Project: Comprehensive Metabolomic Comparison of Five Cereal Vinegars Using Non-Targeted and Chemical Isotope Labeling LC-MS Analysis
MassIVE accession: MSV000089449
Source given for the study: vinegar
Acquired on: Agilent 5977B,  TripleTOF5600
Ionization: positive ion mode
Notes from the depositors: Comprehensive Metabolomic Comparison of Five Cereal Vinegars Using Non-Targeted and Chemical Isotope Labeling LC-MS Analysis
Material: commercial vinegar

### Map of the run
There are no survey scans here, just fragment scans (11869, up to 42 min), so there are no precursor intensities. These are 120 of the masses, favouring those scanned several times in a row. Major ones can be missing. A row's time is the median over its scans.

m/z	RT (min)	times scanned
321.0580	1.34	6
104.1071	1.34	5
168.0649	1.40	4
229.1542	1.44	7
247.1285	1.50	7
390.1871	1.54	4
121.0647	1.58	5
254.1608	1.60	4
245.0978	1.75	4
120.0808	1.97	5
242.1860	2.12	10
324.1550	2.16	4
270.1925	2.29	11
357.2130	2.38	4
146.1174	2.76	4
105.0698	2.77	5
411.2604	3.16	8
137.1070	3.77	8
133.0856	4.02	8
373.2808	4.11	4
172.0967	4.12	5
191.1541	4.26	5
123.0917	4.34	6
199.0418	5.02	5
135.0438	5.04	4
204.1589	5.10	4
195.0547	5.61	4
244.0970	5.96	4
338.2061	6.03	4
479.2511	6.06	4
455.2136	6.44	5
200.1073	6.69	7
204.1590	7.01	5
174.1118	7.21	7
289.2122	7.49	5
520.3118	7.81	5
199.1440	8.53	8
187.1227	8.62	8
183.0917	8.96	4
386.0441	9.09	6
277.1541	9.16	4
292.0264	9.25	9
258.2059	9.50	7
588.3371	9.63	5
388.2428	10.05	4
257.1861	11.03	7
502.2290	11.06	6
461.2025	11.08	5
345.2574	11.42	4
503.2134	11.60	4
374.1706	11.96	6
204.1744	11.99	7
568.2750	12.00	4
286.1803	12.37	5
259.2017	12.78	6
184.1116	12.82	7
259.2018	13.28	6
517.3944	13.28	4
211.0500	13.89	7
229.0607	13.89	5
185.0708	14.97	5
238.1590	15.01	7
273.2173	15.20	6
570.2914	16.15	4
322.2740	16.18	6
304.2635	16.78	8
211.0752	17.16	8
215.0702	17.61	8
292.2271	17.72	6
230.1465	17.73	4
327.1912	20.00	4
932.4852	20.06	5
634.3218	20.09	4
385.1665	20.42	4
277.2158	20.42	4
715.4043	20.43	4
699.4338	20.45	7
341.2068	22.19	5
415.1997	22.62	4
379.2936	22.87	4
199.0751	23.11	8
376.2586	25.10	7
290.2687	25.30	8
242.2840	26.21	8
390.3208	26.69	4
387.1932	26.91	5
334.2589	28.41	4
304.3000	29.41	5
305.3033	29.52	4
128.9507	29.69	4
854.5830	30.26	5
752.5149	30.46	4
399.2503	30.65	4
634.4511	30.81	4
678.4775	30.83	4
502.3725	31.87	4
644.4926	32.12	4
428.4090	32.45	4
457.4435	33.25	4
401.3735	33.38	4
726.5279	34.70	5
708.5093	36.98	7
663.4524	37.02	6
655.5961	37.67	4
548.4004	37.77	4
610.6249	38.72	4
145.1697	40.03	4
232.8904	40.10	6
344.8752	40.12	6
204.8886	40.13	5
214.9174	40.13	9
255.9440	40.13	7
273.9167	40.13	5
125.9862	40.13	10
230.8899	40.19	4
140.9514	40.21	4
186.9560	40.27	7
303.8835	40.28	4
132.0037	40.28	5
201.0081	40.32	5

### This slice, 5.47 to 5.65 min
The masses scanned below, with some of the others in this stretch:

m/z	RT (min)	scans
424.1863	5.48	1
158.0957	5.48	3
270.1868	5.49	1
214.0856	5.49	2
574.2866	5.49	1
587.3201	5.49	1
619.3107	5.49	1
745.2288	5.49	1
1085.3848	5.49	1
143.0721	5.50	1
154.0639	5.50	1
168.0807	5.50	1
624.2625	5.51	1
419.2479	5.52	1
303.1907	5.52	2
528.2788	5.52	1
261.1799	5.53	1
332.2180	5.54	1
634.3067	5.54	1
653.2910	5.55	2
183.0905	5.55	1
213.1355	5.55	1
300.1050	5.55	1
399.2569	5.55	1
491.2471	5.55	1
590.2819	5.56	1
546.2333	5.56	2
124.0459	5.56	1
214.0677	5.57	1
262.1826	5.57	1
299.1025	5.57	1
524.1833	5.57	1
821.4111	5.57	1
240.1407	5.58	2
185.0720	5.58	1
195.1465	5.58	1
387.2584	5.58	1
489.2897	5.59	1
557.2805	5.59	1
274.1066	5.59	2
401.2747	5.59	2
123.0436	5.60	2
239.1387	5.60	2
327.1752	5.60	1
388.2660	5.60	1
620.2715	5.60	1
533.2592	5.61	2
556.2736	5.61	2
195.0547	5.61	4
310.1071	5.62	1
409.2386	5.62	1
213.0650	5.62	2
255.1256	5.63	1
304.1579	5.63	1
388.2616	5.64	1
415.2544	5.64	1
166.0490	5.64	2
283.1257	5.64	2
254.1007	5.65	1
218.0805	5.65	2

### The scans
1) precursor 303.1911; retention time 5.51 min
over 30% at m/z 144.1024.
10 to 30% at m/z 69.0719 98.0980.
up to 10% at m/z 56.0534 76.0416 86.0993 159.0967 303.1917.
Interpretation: Ranked ion formulas (unconfirmed): C14H27N2O5+ 0.17.

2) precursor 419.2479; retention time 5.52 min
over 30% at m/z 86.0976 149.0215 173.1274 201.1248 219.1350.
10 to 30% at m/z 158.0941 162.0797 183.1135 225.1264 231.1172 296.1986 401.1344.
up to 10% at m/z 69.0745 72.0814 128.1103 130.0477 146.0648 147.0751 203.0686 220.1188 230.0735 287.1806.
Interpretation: Fragments with one fitting formula: 86.0976 C5H12N+, 72.0814 C4H10N+. Often a marker: 86.0976 (leucine or isoleucine immonium); isomers are possible.

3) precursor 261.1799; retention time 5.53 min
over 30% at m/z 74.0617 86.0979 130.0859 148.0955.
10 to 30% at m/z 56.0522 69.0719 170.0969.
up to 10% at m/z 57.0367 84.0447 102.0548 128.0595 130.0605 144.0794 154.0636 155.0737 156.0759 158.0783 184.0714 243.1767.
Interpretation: Fragments with one fitting formula: 102.0548 C4H8NO2+, 84.0447 C4H6NO+.

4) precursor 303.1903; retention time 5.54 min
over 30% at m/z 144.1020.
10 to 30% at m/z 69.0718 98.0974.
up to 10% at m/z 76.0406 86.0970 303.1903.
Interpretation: C14H27N2O5+; most likely C14H26N2O5 as [M+H]+. No structure assigned. (p = 0.93).
Peak formulas, by exact mass:
- 303.1903 C14H27N2O5+ (precursor)
- 144.1020 C7H14NO2+
- 98.0974 C6H12N+
- 86.0970 C5H12N+
- 76.0406 C2H6NO2+

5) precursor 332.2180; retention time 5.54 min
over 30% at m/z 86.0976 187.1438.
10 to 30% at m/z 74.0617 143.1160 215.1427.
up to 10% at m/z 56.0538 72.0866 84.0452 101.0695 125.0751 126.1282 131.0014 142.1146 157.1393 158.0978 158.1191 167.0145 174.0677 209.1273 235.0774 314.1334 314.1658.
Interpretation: Fragments with one fitting formula: 158.0978 C11H12N+, 126.1282 C8H16N+, 86.0976 C5H12N+, 84.0452 C4H6NO+. Often a marker: 86.0976 (leucine or isoleucine immonium); isomers are possible.

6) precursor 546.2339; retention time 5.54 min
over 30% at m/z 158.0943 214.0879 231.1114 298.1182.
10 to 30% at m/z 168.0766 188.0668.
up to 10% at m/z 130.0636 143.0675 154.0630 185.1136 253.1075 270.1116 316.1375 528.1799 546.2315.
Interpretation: C29H32N5O6+; most likely C29H31N5O6 as [M+H]+. No structure assigned. (p = 0.89).
Peak formulas, by exact mass:
- 546.2315 C29H32N5O6+ (precursor)
- 298.1182 C16H16N3O3+
- 270.1116 C16H16NO3+
- 214.0879 C13H12NO2+
- 188.0668 C6H10N3O4+
- 168.0766 C7H10N3O2+

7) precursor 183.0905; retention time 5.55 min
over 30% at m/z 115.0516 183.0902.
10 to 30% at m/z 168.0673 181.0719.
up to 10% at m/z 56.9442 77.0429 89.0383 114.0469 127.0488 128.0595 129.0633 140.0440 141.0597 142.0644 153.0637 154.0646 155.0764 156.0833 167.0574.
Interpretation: C12H11N2+; most likely C12H10N2 as [M+H]+. No structure assigned.

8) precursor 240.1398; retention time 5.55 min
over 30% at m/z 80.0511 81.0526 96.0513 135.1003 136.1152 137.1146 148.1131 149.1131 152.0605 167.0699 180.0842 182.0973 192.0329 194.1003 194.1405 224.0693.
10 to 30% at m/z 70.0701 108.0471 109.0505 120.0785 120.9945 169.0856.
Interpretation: Tentative composition C12H19N2O3+. What was isolated is the M+1 isotope of that ion.

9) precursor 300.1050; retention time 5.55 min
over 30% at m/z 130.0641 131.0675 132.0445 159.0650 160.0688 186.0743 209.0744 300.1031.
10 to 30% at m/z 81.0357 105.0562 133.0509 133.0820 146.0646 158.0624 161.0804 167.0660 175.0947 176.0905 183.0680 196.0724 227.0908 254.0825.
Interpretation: Tentative composition C16H15N2O4+. What was isolated is the M+1 isotope of that ion.

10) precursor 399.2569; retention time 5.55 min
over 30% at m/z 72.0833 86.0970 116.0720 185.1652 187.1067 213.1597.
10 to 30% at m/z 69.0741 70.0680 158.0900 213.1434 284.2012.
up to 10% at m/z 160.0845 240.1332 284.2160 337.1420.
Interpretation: C19H35N4O5+; most likely C19H34N4O5 as [M+H]+. No structure assigned. (p = 0.98).
Peak formulas, by exact mass:
- 240.1332 C11H18N3O3+
- 213.1597 C11H21N2O2+
- 187.1067 C8H15N2O3+
- 185.1652 C10H21N2O+
- 86.0970 C5H12N+
Candidates for C19H34N4O5 [M+H]+, with the chance of each:
- CCC(C)C(N)C(=O)NC(C(=O)NC(C)C(=O)N1CCCC1C(=O)O)C(C)C (in silico): 0.06
- CC(C)CC(N)C(=O)NC(C(=O)NC(C)C(=O)N1CCCC1C(=O)O)C(C)C (in silico): 0.06
- not listed: 0.88

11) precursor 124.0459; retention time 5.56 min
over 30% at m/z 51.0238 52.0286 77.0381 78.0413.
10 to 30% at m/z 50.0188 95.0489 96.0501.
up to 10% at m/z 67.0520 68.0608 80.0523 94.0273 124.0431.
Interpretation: Losses from the precursor: CH2O2 to 78.0413.

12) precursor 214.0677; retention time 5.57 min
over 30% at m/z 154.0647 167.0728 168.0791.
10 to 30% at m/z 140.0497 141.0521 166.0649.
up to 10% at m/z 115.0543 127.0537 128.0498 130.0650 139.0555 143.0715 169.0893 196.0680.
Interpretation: Tentative composition C12H9N2O2+. What was isolated is the M+1 isotope of that ion.

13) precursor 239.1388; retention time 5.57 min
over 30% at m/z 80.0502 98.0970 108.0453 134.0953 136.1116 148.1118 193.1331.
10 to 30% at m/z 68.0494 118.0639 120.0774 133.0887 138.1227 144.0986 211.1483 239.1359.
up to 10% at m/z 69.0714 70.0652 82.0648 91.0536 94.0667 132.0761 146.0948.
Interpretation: C12H19N2O3+; most likely C12H18N2O3 as [M+H]+. No structure assigned. (p = 0.93).
Peak formulas, by exact mass:
- 193.1331 C11H17N2O+ loss of CH2O2
- 148.1118 C10H14N+ loss of C2H5NO3
- 136.1116 C9H14N+
- 134.0953 C9H12N+
- 108.0453 C6H6NO+
- 98.0970 C6H12N+
- 91.0536 C7H7+
- 82.0648 C5H8N+
- 80.0502 C5H6N+
- 70.0652 C4H8N+
- 68.0494 C4H6N+

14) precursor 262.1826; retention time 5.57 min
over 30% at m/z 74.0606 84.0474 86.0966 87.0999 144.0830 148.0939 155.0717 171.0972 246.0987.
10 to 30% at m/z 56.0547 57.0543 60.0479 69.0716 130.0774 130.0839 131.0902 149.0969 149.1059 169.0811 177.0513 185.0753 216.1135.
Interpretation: Fragments with one fitting formula: 149.0969 C10H13O+, 86.0966 C5H12N+, 74.0606 C3H8NO+.

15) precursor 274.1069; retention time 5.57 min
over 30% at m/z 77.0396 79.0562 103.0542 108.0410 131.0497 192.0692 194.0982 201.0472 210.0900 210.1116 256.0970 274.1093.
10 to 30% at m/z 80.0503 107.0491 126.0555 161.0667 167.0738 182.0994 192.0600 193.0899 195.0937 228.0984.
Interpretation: C15H16NO4+; most likely C15H15NO4 as [M+H]+. No structure assigned. (p = 0.94).
Peak formulas, by exact mass:
- 274.1093 C15H16NO4+ (precursor)
- 256.0970 C15H14NO3+ loss of H2O
- 210.0900 C14H12NO+ loss of CH2O2 + H2O
- 131.0497 C9H7O+
- 126.0555 C6H8NO2+
- 107.0491 C7H7O+
- 103.0542 C8H7+
- 80.0503 C5H6N+
- 77.0396 C6H5+

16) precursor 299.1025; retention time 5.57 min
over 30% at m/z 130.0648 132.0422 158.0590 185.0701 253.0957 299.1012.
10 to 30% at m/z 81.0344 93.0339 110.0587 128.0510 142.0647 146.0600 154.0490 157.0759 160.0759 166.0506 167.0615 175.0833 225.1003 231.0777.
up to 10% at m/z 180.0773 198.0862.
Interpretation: Composition C16H15N2O4+; not identified further. (p = 0.99).
Peak formulas, by exact mass:
- 299.1012 C16H15N2O4+ (precursor)
- 253.0957 C15H13N2O2+ loss of CH2O2
- 231.0777 C12H11N2O3+ loss of C4H4O
- 185.0701 C11H9N2O+
- 167.0615 C11H7N2+
- 166.0506 C8H8NO3+
- 160.0759 C10H10NO+
- 158.0590 C10H8NO+
- 157.0759 C10H9N2+
- 154.0490 C7H8NO3+
- 146.0600 C9H8NO+
- 142.0647 C10H8N+
- 130.0648 C9H8N+
- 93.0339 C6H5O+
- 81.0344 C5H5O+

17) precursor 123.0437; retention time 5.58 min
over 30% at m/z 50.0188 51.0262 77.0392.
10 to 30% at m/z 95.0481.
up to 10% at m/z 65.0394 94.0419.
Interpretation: Composition C7H7O2+; not identified further. (p = 0.99).
Peak formulas, by exact mass:
- 95.0481 C6H7O+ loss of CO
- 77.0392 C6H5+ loss of CH2O2
- 65.0394 C5H5+ loss of C2H2O2

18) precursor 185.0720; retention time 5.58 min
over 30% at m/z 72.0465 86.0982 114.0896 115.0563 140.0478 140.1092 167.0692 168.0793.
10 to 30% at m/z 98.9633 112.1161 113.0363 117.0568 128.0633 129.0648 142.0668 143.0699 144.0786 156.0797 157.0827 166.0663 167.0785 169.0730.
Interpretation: Losses from the precursor: HNCO to 142.0668.

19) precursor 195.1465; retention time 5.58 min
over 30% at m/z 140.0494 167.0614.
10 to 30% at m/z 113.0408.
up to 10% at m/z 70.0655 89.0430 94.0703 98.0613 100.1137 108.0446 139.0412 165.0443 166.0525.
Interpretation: Fragments with one fitting formula: 70.0655 C4H8N+.

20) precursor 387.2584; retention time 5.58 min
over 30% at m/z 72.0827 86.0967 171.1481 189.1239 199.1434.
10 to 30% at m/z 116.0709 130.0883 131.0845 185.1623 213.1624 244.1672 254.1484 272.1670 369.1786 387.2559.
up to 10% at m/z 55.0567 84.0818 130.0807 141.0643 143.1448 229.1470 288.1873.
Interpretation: C18H35N4O5+; most likely C18H34N4O5 as [M+H]+. No structure assigned. (p = 0.94). Likely class: Polypeptides.
Peak formulas, by exact mass:
- 387.2559 C18H35N4O5+ (precursor)
- 254.1484 C12H20N3O3+
- 213.1624 C16H21+
- 199.1434 C10H19N2O2+
- 189.1239 C8H17N2O3+
- 171.1481 C9H19N2O+
- 131.0845 C10H11+
- 116.0709 C5H10NO2+
- 86.0967 C5H12N+
- 84.0818 C5H10N+

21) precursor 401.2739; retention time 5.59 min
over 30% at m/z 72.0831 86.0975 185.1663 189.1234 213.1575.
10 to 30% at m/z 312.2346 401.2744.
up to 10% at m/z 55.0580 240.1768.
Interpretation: C19H37N4O5+; most likely C19H36N4O5 as [M+H]+. No structure assigned. (p = 0.96). Likely class: Polypeptides.
Peak formulas, by exact mass:
- 401.2744 C19H37N4O5+ (precursor)
- 189.1234 C8H17N2O3+
- 185.1663 C10H21N2O+
- 86.0975 C5H12N+

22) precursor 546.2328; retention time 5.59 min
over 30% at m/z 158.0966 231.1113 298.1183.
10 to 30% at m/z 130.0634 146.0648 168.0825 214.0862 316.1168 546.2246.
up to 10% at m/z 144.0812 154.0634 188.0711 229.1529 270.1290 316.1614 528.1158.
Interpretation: C29H32N5O6+; most likely C29H31N5O6 as [M+H]+. No structure assigned. (p = 0.89).
Peak formulas, by exact mass:
- 316.1614 C12H22N5O5+
- 298.1183 C16H16N3O3+
- 270.1290 C20H16N+
- 214.0862 C13H12NO2+
- 188.0711 C11H10NO2+
- 158.0966 C11H12N+
- 144.0812 C10H10N+

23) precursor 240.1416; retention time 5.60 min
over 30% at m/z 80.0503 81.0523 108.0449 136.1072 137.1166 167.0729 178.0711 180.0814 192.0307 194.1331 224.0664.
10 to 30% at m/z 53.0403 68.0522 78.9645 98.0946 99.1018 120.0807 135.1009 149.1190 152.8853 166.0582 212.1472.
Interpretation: Composition C12H19N2O3+; not identified further. What was isolated is the M+1 isotope of that ion.

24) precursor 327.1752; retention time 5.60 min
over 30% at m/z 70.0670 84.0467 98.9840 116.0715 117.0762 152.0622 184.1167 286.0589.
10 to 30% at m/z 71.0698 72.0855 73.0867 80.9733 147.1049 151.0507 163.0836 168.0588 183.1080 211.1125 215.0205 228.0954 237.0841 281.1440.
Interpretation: Fragments with one fitting formula: 116.0715 C5H10NO2+.

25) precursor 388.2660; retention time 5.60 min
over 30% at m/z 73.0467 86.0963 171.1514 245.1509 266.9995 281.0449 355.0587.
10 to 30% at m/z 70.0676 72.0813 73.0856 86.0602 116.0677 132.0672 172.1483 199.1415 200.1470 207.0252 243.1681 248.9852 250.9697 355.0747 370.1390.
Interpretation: Tentative composition C18H35N4O5+. What was isolated is the M+1 isotope of that ion.

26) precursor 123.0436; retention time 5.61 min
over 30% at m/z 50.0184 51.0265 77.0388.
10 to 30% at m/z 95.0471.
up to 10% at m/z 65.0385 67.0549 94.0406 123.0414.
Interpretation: Composition C7H7O2+; not identified further.

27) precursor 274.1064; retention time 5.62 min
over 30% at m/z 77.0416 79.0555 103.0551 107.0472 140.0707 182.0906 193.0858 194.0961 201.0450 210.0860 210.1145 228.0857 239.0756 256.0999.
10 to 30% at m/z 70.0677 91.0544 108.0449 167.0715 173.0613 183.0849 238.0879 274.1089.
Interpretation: C15H16NO4+; most likely C15H15NO4 as [M+H]+. No structure assigned.

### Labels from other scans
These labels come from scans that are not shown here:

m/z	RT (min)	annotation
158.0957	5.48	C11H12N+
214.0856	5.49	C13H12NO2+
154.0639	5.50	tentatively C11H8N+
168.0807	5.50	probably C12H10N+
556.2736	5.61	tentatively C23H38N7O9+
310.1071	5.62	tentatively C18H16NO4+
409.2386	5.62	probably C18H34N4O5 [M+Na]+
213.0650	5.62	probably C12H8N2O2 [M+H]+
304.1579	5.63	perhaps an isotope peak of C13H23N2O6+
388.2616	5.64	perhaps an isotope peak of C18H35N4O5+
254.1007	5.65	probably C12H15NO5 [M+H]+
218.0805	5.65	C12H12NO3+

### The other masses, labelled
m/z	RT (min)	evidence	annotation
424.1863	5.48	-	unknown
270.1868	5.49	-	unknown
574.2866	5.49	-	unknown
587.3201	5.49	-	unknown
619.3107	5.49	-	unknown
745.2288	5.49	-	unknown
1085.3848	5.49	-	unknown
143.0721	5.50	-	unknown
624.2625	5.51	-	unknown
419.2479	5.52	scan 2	unknown
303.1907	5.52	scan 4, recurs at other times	probably C14H26N2O5 [M+H]+ (perhaps background, or a peak's tail)
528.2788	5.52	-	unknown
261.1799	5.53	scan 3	unknown
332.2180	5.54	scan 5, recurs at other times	unknown (perhaps background, or a peak's tail)
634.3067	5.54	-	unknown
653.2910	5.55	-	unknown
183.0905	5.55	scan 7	probably C12H10N2 [M+H]+
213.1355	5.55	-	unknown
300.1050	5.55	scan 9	perhaps an isotope peak of C16H15N2O4+
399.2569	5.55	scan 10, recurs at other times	probably C19H34N4O5 [M+H]+ (perhaps background, or a peak's tail)
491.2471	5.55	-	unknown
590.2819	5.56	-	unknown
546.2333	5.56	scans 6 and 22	probably C29H31N5O6 [M+H]+
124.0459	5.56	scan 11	unknown
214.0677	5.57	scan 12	perhaps an isotope peak of C12H9N2O2+
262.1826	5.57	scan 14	unknown
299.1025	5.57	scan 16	C16H15N2O4+
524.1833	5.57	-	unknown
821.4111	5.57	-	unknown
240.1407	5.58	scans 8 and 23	perhaps an isotope peak of C12H19N2O3+
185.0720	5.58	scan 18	unknown
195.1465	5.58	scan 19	unknown
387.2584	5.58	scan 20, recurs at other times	probably C18H34N4O5 [M+H]+ (perhaps background, or a peak's tail)
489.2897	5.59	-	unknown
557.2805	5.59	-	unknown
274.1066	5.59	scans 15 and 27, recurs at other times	probably C15H15NO4 [M+H]+ (perhaps background, or a peak's tail)
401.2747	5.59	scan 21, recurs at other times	probably C19H36N4O5 [M+H]+ (perhaps background, or a peak's tail)
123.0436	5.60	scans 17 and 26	C7H7O2+
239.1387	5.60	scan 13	probably C12H18N2O3 [M+H]+
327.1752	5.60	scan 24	unknown
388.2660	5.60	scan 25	perhaps an isotope peak of C18H35N4O5+
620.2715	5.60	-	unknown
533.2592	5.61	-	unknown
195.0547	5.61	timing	probably [M+H-H2O]+ of the molecule that gives 213.0650 (C12H8N2O2)
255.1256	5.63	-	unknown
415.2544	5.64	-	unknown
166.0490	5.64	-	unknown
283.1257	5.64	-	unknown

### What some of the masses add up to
- At 5.62 min, 2 masses probably come from one molecule, C12H8N2O2: 213.0650 [M+H]+ and 195.0547 [M+H-H2O]+.